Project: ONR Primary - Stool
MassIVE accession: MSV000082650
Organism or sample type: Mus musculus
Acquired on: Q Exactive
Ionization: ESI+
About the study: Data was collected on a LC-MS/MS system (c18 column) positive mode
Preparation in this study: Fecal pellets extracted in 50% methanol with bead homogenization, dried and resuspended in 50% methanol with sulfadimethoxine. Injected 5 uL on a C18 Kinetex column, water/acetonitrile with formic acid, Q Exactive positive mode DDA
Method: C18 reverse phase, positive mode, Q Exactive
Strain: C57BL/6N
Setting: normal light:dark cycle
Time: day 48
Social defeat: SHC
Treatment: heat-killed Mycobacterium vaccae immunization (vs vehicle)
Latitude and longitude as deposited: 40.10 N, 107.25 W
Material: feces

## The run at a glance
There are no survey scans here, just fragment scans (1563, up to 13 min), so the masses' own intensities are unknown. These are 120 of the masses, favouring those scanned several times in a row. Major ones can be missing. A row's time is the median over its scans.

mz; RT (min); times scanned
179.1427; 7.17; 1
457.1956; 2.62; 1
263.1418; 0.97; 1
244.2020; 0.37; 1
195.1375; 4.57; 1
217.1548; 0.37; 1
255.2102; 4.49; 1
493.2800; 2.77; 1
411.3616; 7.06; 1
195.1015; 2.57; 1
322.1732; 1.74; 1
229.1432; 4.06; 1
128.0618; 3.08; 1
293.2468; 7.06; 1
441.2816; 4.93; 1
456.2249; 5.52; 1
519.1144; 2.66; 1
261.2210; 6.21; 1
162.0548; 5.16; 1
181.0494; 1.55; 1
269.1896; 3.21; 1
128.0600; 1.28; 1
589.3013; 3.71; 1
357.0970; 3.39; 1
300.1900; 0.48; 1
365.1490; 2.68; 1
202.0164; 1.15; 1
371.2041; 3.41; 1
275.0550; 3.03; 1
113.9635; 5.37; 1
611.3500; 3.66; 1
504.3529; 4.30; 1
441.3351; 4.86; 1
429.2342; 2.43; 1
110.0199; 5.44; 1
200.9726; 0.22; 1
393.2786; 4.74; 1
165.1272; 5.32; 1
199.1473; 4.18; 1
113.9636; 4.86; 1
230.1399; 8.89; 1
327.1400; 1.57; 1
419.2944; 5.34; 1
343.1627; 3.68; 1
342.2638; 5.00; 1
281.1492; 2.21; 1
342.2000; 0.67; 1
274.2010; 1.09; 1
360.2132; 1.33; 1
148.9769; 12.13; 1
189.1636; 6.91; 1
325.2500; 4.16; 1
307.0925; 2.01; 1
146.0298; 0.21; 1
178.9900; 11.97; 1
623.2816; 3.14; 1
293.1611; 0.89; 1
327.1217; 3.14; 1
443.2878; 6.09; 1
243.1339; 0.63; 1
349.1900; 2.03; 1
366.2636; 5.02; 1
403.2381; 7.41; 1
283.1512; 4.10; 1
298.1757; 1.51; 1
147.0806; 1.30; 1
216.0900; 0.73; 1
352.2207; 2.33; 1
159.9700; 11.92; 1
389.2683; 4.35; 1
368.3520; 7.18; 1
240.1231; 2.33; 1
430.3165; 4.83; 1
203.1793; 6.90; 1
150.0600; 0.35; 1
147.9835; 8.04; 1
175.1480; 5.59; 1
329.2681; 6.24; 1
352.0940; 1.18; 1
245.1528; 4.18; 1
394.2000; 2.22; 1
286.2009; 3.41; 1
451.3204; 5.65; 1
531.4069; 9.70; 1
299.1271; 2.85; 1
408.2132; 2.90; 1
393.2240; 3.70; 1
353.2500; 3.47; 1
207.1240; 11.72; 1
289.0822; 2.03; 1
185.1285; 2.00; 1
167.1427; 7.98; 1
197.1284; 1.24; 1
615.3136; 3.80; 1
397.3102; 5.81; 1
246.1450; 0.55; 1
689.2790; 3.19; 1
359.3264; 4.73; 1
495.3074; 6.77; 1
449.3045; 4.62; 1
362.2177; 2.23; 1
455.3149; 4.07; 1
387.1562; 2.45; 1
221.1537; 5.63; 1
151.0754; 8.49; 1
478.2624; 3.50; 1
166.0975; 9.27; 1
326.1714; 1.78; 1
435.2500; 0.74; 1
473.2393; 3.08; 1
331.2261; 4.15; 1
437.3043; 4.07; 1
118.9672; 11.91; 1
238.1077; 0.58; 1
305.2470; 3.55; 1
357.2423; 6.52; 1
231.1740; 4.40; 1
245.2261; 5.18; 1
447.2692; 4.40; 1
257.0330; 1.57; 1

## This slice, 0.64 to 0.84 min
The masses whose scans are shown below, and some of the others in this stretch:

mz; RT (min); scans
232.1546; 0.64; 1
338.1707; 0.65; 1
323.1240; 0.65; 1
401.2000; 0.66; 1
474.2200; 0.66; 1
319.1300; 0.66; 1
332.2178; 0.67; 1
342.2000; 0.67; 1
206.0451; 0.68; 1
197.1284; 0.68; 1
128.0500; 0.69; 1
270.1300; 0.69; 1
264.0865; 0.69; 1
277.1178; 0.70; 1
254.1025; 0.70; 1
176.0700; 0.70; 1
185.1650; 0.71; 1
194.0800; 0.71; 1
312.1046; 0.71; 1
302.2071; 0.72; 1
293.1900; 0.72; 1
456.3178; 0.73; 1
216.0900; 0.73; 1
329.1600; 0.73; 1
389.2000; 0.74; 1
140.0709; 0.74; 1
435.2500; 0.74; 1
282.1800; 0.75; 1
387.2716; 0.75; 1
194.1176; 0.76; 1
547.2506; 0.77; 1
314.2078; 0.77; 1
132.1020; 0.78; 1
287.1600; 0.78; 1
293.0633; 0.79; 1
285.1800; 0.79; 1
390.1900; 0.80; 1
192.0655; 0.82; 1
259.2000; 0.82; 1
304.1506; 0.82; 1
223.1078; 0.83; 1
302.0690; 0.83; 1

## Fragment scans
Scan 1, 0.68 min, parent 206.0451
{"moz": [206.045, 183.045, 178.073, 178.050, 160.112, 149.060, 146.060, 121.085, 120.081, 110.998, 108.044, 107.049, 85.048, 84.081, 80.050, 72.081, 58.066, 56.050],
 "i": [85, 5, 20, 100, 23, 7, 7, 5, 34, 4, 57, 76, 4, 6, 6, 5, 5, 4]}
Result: Tentative composition C10H8NO4+. Confidence 0.88.
Possible structures for C10H7NO4 [M+H]+ (probability): xanthurenic acid, O=C(O)c1cc(O)c2cccc(O)c2n1, p=0.41 | none of these, p=0.59
Peak assignments: 206.045: C10H8NO4+ (precursor) | 178.050: C9H8NO3+ | 108.044: C6H6NO+ | 107.049: C7H7O+

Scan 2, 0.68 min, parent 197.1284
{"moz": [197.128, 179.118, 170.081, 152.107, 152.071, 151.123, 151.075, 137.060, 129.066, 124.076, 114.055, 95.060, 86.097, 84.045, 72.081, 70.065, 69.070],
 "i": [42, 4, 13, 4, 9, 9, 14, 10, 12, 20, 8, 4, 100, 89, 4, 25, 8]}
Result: Composition C10H17N2O2+; not identified further. Confidence 0.99.
Peak assignments: 197.128: C10H17N2O2+ (precursor) | 179.118: C10H15N2O+ | 152.107: C9H14NO+ | 152.071: C8H10NO2+ | 151.123: C9H15N2+ | 151.075: C9H11O2+ | 137.060: C8H9O2+ | 129.066: C5H9N2O2+ | 124.076: C7H10NO+ | 114.055: C5H8NO2+ | 95.060: C5H7N2+ | 86.097: C5H12N+ | 84.045: C4H6NO+ | 72.081: C4H10N+ | 70.065: C4H8N+ | 69.070: C5H9+

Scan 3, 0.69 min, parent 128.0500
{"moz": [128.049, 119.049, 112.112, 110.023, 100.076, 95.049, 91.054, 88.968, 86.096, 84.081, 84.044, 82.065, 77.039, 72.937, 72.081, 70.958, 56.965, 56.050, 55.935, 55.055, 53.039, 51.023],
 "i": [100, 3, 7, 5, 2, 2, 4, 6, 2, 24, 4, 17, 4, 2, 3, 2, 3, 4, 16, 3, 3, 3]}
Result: Tentative composition C9H6N+. This ion alone may not settle the call.

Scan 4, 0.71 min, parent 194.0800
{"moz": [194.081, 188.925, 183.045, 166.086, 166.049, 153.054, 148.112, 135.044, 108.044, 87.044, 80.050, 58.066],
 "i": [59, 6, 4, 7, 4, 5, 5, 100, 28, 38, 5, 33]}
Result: Composition C10H12NO3+; not identified further. Confidence 0.99.
Peak assignments: 194.081: C10H12NO3+ (precursor) | 166.086: C9H12NO2+ | 166.049: C8H8NO3+ | 153.054: C8H9O3+ | 135.044: C8H7O2+ | 108.044: C6H6NO+ | 87.044: C4H7O2+ | 80.050: C5H6N+ | 58.066: C3H8N+

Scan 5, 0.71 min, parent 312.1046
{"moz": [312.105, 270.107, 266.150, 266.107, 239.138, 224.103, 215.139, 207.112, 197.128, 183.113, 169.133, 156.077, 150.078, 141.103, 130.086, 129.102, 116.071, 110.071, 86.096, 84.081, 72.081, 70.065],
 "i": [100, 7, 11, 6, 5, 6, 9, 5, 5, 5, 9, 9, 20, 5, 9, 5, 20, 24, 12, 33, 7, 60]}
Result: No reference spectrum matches. Formula: undetermined. Small ions: 116.071 C5H10NO2+, 110.071 C5H8N3+, 86.096 C5H12N+, 84.081 C5H10N+, 72.081 C4H10N+, 70.065 C4H8N+.

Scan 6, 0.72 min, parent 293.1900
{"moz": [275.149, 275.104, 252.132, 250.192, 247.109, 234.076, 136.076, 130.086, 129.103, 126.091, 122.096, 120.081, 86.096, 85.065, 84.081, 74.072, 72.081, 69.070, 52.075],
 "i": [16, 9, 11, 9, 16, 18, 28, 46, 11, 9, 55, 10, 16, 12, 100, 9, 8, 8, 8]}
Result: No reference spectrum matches. Formula: undetermined. Small ions: 129.103 C6H13N2O+, 86.096 C5H12N+, 84.081 C5H10N+, 74.072 C2H8N3+, 72.081 C4H10N+, 69.070 C5H9+.

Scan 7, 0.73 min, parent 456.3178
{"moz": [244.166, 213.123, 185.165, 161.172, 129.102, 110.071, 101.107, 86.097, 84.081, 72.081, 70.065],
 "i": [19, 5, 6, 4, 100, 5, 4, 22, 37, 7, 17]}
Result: Ion C22H42N5O5+, likely [M+H]+ of C22H41N5O5; structure open. Confidence 0.99.
Possible structures for C22H41N5O5 [M+H]+ (probability): CCC(C)C(N)C(=O)NC(C(=O)NC(CCCCN)C(=O)N1CCCC1C(=O)O)C(C)C (in silico), p=0.18 | none of these, p=0.82
Peak assignments: 244.166: C11H22N3O3+ | 213.123: C10H17N2O3+ | 185.165: C10H21N2O+ | 129.102: C6H13N2O+ | 110.071: C5H8N3+ | 101.107: C5H13N2+ | 86.097: C5H12N+ | 84.081: C5H10N+ | 72.081: C4H10N+ | 70.065: C4H8N+

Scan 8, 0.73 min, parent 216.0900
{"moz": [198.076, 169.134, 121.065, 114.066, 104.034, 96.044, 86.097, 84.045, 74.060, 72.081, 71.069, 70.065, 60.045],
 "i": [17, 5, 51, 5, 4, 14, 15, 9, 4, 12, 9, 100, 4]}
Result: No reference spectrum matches. Formula: undetermined. Small ions: 121.065 C8H9O+, 96.044 C5H6NO+, 86.097 C5H12N+, 84.045 C4H6NO+, 72.081 C4H10N+, 70.065 C4H8N+.

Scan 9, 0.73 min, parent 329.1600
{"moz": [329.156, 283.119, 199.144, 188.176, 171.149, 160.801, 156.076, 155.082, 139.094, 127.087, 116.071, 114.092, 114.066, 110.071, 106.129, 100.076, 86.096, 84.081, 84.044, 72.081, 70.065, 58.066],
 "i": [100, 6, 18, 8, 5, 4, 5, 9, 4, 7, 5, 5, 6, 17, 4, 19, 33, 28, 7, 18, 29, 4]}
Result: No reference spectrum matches. Ranked ion formulas (unconfirmed): C17H21N4O3+, score 0.43. Mass differences fit C2H6O to 283.119. Small ions: 156.076 C6H10N3O2+, 127.087 C6H11N2O+, 116.071 C5H10NO2+, 114.092 C6H12NO+, 114.066 C4H8N3O+, 110.071 C5H8N3+, 100.076 C5H10NO+, 86.096 C5H12N+, 84.081 C5H10N+, 84.044 C4H6NO+, 72.081 C4H10N+, 70.065 C4H8N+, 58.066 C3H8N+.

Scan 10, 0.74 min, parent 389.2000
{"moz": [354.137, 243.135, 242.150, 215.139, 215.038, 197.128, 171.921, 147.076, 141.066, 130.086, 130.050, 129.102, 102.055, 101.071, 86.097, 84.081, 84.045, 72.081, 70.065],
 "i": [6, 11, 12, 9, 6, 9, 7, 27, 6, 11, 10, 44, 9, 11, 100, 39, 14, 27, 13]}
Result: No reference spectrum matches. Formula: undetermined. Small ions: 147.076 C5H11N2O3+, 141.066 C6H9N2O2+, 130.086 C6H12NO2+, 130.050 C5H8NO3+, 102.055 C4H8NO2+, 101.071 C4H9N2O+, 86.097 C5H12N+, 84.081 C5H10N+, 84.045 C4H6NO+, 72.081 C4H10N+, 70.065 C4H8N+.

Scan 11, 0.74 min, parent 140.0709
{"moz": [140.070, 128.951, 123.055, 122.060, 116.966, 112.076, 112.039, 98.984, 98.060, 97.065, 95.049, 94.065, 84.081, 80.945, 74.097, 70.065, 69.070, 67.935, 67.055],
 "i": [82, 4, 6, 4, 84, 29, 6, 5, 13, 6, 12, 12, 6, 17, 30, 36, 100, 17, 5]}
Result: Composition C7H10NO2+; not identified further. Confidence 0.99.
Peak assignments: 140.070: C7H10NO2+ (precursor) | 122.060: C7H8NO+ | 112.076: C6H10NO+ | 112.039: C5H6NO2+ | 98.060: C5H8NO+ | 97.065: C6H9O+ | 95.049: C6H7O+ | 94.065: C6H8N+ | 84.081: C5H10N+ | 70.065: C4H8N+ | 69.070: C5H9+ | 67.055: C5H7+

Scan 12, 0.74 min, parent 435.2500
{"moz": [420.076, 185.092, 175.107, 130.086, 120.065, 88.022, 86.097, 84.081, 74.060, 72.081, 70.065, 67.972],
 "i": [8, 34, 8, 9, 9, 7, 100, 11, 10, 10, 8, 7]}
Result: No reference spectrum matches. Formula: undetermined. Small ions: 130.086 C6H12NO2+, 120.065 C4H10NO3+, 86.097 C5H12N+, 84.081 C5H10N+, 74.060 C3H8NO+, 72.081 C4H10N+, 70.065 C4H8N+.

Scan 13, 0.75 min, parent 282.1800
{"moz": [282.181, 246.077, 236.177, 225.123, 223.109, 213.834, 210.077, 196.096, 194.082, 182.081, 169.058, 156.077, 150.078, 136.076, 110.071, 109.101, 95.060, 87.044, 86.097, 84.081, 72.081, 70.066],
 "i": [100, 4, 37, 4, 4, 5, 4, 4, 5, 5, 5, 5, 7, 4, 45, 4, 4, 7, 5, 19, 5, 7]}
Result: Likely 3-(1H-imidazol-5-yl)-2-(octanoylamino)propanoic acid, CCCCCCCC(=O)NC(Cc1cnc[nH]1)C(=O)O or a close isomer (C14H23N3O3, [M+H]+). Confidence 0.74. Class: Carboxylic acids and derivatives.
Possible structures for C14H23N3O3 [M+H]+ (probability): 3-(1H-imidazol-5-yl)-2-(octanoylamino)propanoic acid, CCCCCCCC(=O)NC(Cc1cnc[nH]1)C(=O)O, p=0.20 | none of these, p=0.80
Peak assignments: 282.181: C14H24N3O3+ (precursor) | 236.177: C13H22N3O+ | 225.123: C11H17N2O3+ | 196.096: C10H14NO3+ | 194.082: C10H12NO3+ | 182.081: C9H12NO3+ | 156.077: C6H10N3O2+ | 150.078: C8H10N2O+• | 136.076: C8H10NO+ | 110.071: C5H8N3+ | 109.101: C8H13+ | 95.060: C5H7N2+ | 87.044: C4H7O2+ | 86.097: C5H12N+ | 84.081: C5H10N+ | 72.081: C4H10N+ | 70.066: C4H8N+

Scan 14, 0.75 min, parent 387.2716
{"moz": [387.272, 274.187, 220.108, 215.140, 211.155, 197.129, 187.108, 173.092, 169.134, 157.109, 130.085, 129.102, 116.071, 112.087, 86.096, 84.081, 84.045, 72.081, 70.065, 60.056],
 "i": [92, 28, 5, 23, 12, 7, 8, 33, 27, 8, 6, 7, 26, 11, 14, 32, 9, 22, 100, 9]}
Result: Ion C17H35N6O4+, likely [M+H]+ of C17H34N6O4; structure open. This scan alone may not settle the call. Confidence 0.88.
Peak assignments: 387.272: C17H35N6O4+ (precursor) | 274.187: C11H24N5O3+ | 215.140: C10H19N2O3+ | 211.155: C10H19N4O+ | 197.129: C10H17N2O2+ | 187.108: C8H15N2O3+ | 173.092: C7H13N2O3+ | 169.134: C9H17N2O+ | 157.109: C6H13N4O+ | 129.102: C6H13N2O+ | 116.071: C5H10NO2+ | 112.087: C5H10N3+ | 86.096: C5H12N+ | 84.081: C5H10N+ | 84.045: C4H6NO+ | 72.081: C4H10N+ | 70.065: C4H8N+

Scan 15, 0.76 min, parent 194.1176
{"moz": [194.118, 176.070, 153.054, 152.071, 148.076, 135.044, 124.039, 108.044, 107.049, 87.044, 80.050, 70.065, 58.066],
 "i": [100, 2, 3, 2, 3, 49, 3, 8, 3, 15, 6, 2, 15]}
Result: [M]+ of C11H16NO2; best candidate, uncertain: (4-carboxyphenyl)methyl-trimethylazanium, C[N+](C)(C)Cc1ccc(C(=O)O)cc1. Confidence 0.52.
Possible structures for C11H16NO2 [M]+ (probability): (4-carboxyphenyl)methyl-trimethylazanium, C[N+](C)(C)Cc1ccc(C(=O)O)cc1, p=0.52 | (3-carboxyphenyl)methyl-trimethylazanium, C[N+](C)(C)Cc1cccc(C(=O)O)c1, p=0.06 | none of these, p=0.42
Peak assignments: 194.118: C11H16NO2+ (precursor) | 152.071: C8H10NO2+ | 148.076: C9H10NO+ | 135.044: C8H7O2+ | 124.039: C6H6NO2+ | 108.044: C6H6NO+ | 107.049: C7H7O+ | 87.044: C4H7O2+ | 80.050: C5H6N+ | 70.065: C4H8N+ | 58.066: C3H8N+

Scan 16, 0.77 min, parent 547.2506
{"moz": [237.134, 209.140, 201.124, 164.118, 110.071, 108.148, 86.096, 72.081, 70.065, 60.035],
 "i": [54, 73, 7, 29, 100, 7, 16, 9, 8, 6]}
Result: Composition C25H35N6O8+; not identified further. Confidence 0.99. Class: Polypeptides.
Peak assignments: 209.140: C10H17N4O+ | 201.124: C9H17N2O3+ | 164.118: C9H14N3+ | 110.071: C5H8N3+ | 86.096: C5H12N+ | 72.081: C4H10N+ | 70.065: C4H8N+

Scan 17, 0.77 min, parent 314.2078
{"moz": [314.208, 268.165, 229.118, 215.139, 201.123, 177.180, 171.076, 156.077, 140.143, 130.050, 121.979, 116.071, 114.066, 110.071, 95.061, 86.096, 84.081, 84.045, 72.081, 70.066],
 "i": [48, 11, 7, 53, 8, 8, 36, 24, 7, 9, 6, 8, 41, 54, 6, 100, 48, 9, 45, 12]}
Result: Composition C15H28N3O4+; not identified further. Confidence 0.99.
Peak assignments: 314.208: C15H28N3O4+ (precursor) | 268.165: C13H22N3O3+ | 229.118: C10H17N2O4+ | 215.139: C10H19N2O3+ | 201.123: C9H17N2O3+ | 171.076: C7H11N2O3+ | 156.077: C6H10N3O2+ | 140.143: C9H18N+ | 130.050: C5H8NO3+ | 114.066: C4H8N3O+ | 110.071: C5H8N3+ | 95.061: C5H7N2+ | 86.096: C5H12N+ | 84.081: C5H10N+ | 84.045: C4H6NO+ | 72.081: C4H10N+ | 70.066: C4H8N+

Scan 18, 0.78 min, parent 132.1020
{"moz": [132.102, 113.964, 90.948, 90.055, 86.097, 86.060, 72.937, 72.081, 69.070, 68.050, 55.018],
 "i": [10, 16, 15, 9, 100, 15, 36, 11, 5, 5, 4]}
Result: Tentatively Leucine, CC(C)CC(N)C(=O)O or a related isomer (C6H13NO2, [M+H]+). Confidence 0.58. Class: Carboxylic acids and derivatives.
Peak assignments: 132.102: C6H14NO2+ (precursor) | 90.055: C3H8NO2+ | 86.097: C5H12N+ | 86.060: C4H8NO+ | 72.081: C4H10N+ | 69.070: C5H9+ | 68.050: C4H6N+ | 55.018: C3H3O+

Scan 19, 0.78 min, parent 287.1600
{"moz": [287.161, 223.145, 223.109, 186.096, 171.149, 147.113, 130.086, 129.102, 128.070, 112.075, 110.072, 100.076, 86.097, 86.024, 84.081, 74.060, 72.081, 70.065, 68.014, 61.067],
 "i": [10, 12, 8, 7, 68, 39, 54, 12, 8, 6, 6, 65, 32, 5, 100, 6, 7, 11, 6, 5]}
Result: Ion C13H23N2O5+, likely [M+H]+ of C13H22N2O5; structure open. Confidence 0.73. Class: Carboxylic acids and derivatives.
Possible structures for C13H22N2O5 [M+H]+ (probability): COC(=O)NC(C(=O)N1C(C)CCC1C(=O)O)C(C)C, p=0.13 | none of these, p=0.87
Peak assignments: 287.161: C13H23N2O5+ (precursor) | 223.145: C12H19N2O2+ | 223.109: C11H15N2O3+ | 171.149: C9H19N2O+ | 147.113: C6H15N2O2+ | 130.086: C6H12NO2+ | 129.102: C6H13N2O+ | 128.070: C6H10NO2+ | 112.075: C6H10NO+ | 100.076: C5H10NO+ | 86.097: C5H12N+ | 86.024: C3H4NO2+ | 84.081: C5H10N+ | 74.060: C3H8NO+ | 72.081: C4H10N+ | 70.065: C4H8N+ | 68.014: C3H2NO+

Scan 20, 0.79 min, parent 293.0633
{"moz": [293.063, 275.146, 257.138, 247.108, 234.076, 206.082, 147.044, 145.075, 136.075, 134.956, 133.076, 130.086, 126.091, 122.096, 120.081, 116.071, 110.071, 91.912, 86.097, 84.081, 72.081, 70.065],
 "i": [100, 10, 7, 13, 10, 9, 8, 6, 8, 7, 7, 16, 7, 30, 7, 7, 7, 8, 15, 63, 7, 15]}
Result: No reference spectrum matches. Formula: undetermined. Small ions: 116.071 C5H10NO2+, 86.097 C5H12N+, 84.081 C5H10N+, 72.081 C4H10N+, 70.065 C4H8N+.

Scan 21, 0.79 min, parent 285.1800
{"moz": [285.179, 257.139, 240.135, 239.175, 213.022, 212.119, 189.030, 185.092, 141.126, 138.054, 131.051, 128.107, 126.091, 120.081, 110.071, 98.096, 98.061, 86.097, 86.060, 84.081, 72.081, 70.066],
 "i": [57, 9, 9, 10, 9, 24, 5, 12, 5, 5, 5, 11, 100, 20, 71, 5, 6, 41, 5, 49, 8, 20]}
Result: Ion C14H25N2O4+, likely [M+H]+ of C14H24N2O4; structure open. Confidence 0.81.
Possible structures for C14H24N2O4 [M+H]+ (probability): CCC(C)C(NC(=O)C1CCCN(C(C)=O)C1)C(=O)O, p=0.14 | none of these, p=0.86
Peak assignments: 285.179: C14H25N2O4+ (precursor) | 239.175: C13H23N2O2+ | 185.092: C8H13N2O3+ | 128.107: C7H14NO+ | 126.091: C7H12NO+ | 120.081: C8H10N+ | 98.096: C6H12N+ | 98.061: C5H8NO+ | 86.097: C5H12N+ | 86.060: C4H8NO+ | 84.081: C5H10N+ | 72.081: C4H10N+ | 70.066: C4H8N+

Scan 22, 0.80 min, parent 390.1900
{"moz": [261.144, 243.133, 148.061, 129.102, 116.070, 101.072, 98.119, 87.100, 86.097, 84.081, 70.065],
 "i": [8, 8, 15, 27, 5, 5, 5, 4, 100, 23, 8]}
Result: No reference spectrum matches. Formula: undetermined. Small ions: 129.102 C6H13N2O+, 116.070 C5H10NO2+, 101.072 C4H9N2O+, 86.097 C5H12N+, 84.081 C5H10N+, 70.065 C4H8N+.

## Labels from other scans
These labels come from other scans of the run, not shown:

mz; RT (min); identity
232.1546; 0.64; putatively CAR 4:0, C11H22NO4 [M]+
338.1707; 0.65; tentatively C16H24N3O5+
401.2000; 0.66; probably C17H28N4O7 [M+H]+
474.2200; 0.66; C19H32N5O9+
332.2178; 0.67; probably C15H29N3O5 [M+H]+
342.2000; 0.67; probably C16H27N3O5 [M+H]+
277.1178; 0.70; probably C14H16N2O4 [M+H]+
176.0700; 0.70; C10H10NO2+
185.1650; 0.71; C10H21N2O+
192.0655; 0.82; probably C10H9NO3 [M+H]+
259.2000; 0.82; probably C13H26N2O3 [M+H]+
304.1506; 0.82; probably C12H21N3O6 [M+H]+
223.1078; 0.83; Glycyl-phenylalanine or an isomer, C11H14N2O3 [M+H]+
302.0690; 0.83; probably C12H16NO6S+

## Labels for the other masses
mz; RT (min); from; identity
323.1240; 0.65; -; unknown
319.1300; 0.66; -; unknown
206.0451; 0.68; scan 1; tentatively C10H8NO4+
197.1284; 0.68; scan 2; C10H17N2O2+
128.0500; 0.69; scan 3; tentatively C9H6N+
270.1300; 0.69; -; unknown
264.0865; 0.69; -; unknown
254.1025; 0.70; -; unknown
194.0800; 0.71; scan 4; C10H12NO3+
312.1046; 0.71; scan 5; unknown
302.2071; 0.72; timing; probably [M+NH4]+ of the molecule that gives 285.1800 (C14H24N2O4)
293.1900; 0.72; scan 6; unknown
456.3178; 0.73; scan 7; probably C22H41N5O5 [M+H]+
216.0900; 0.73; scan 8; unknown
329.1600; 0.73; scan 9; unknown
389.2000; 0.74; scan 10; unknown
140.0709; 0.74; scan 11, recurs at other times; C7H10NO2+ (perhaps background, or a peak's tail)
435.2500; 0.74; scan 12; unknown
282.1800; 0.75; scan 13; likely 3-(1H-imidazol-5-yl)-2-(octanoylamino)propanoic acid or an isomer, C14H23N3O3 [M+H]+
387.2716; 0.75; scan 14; probably C17H34N6O4 [M+H]+
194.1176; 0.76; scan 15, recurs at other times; tentatively (4-carboxyphenyl)methyl-trimethylazanium, C11H16NO2 [M]+, usually a lab contaminant (perhaps background, or a peak's tail)
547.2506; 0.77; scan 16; C25H35N6O8+
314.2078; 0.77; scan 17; C15H28N3O4+
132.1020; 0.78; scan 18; tentatively Leucine or an isomer, C6H13NO2 [M+H]+
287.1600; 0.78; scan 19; probably C13H22N2O5 [M+H]+
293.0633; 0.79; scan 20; unknown
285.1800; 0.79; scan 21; probably C14H24N2O4 [M+H]+
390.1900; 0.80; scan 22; unknown

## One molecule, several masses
- At 0.79 min, 2 masses probably come from one molecule, C14H24N2O4: 285.1800 [M+H]+ and 302.2071 [M+NH4]+.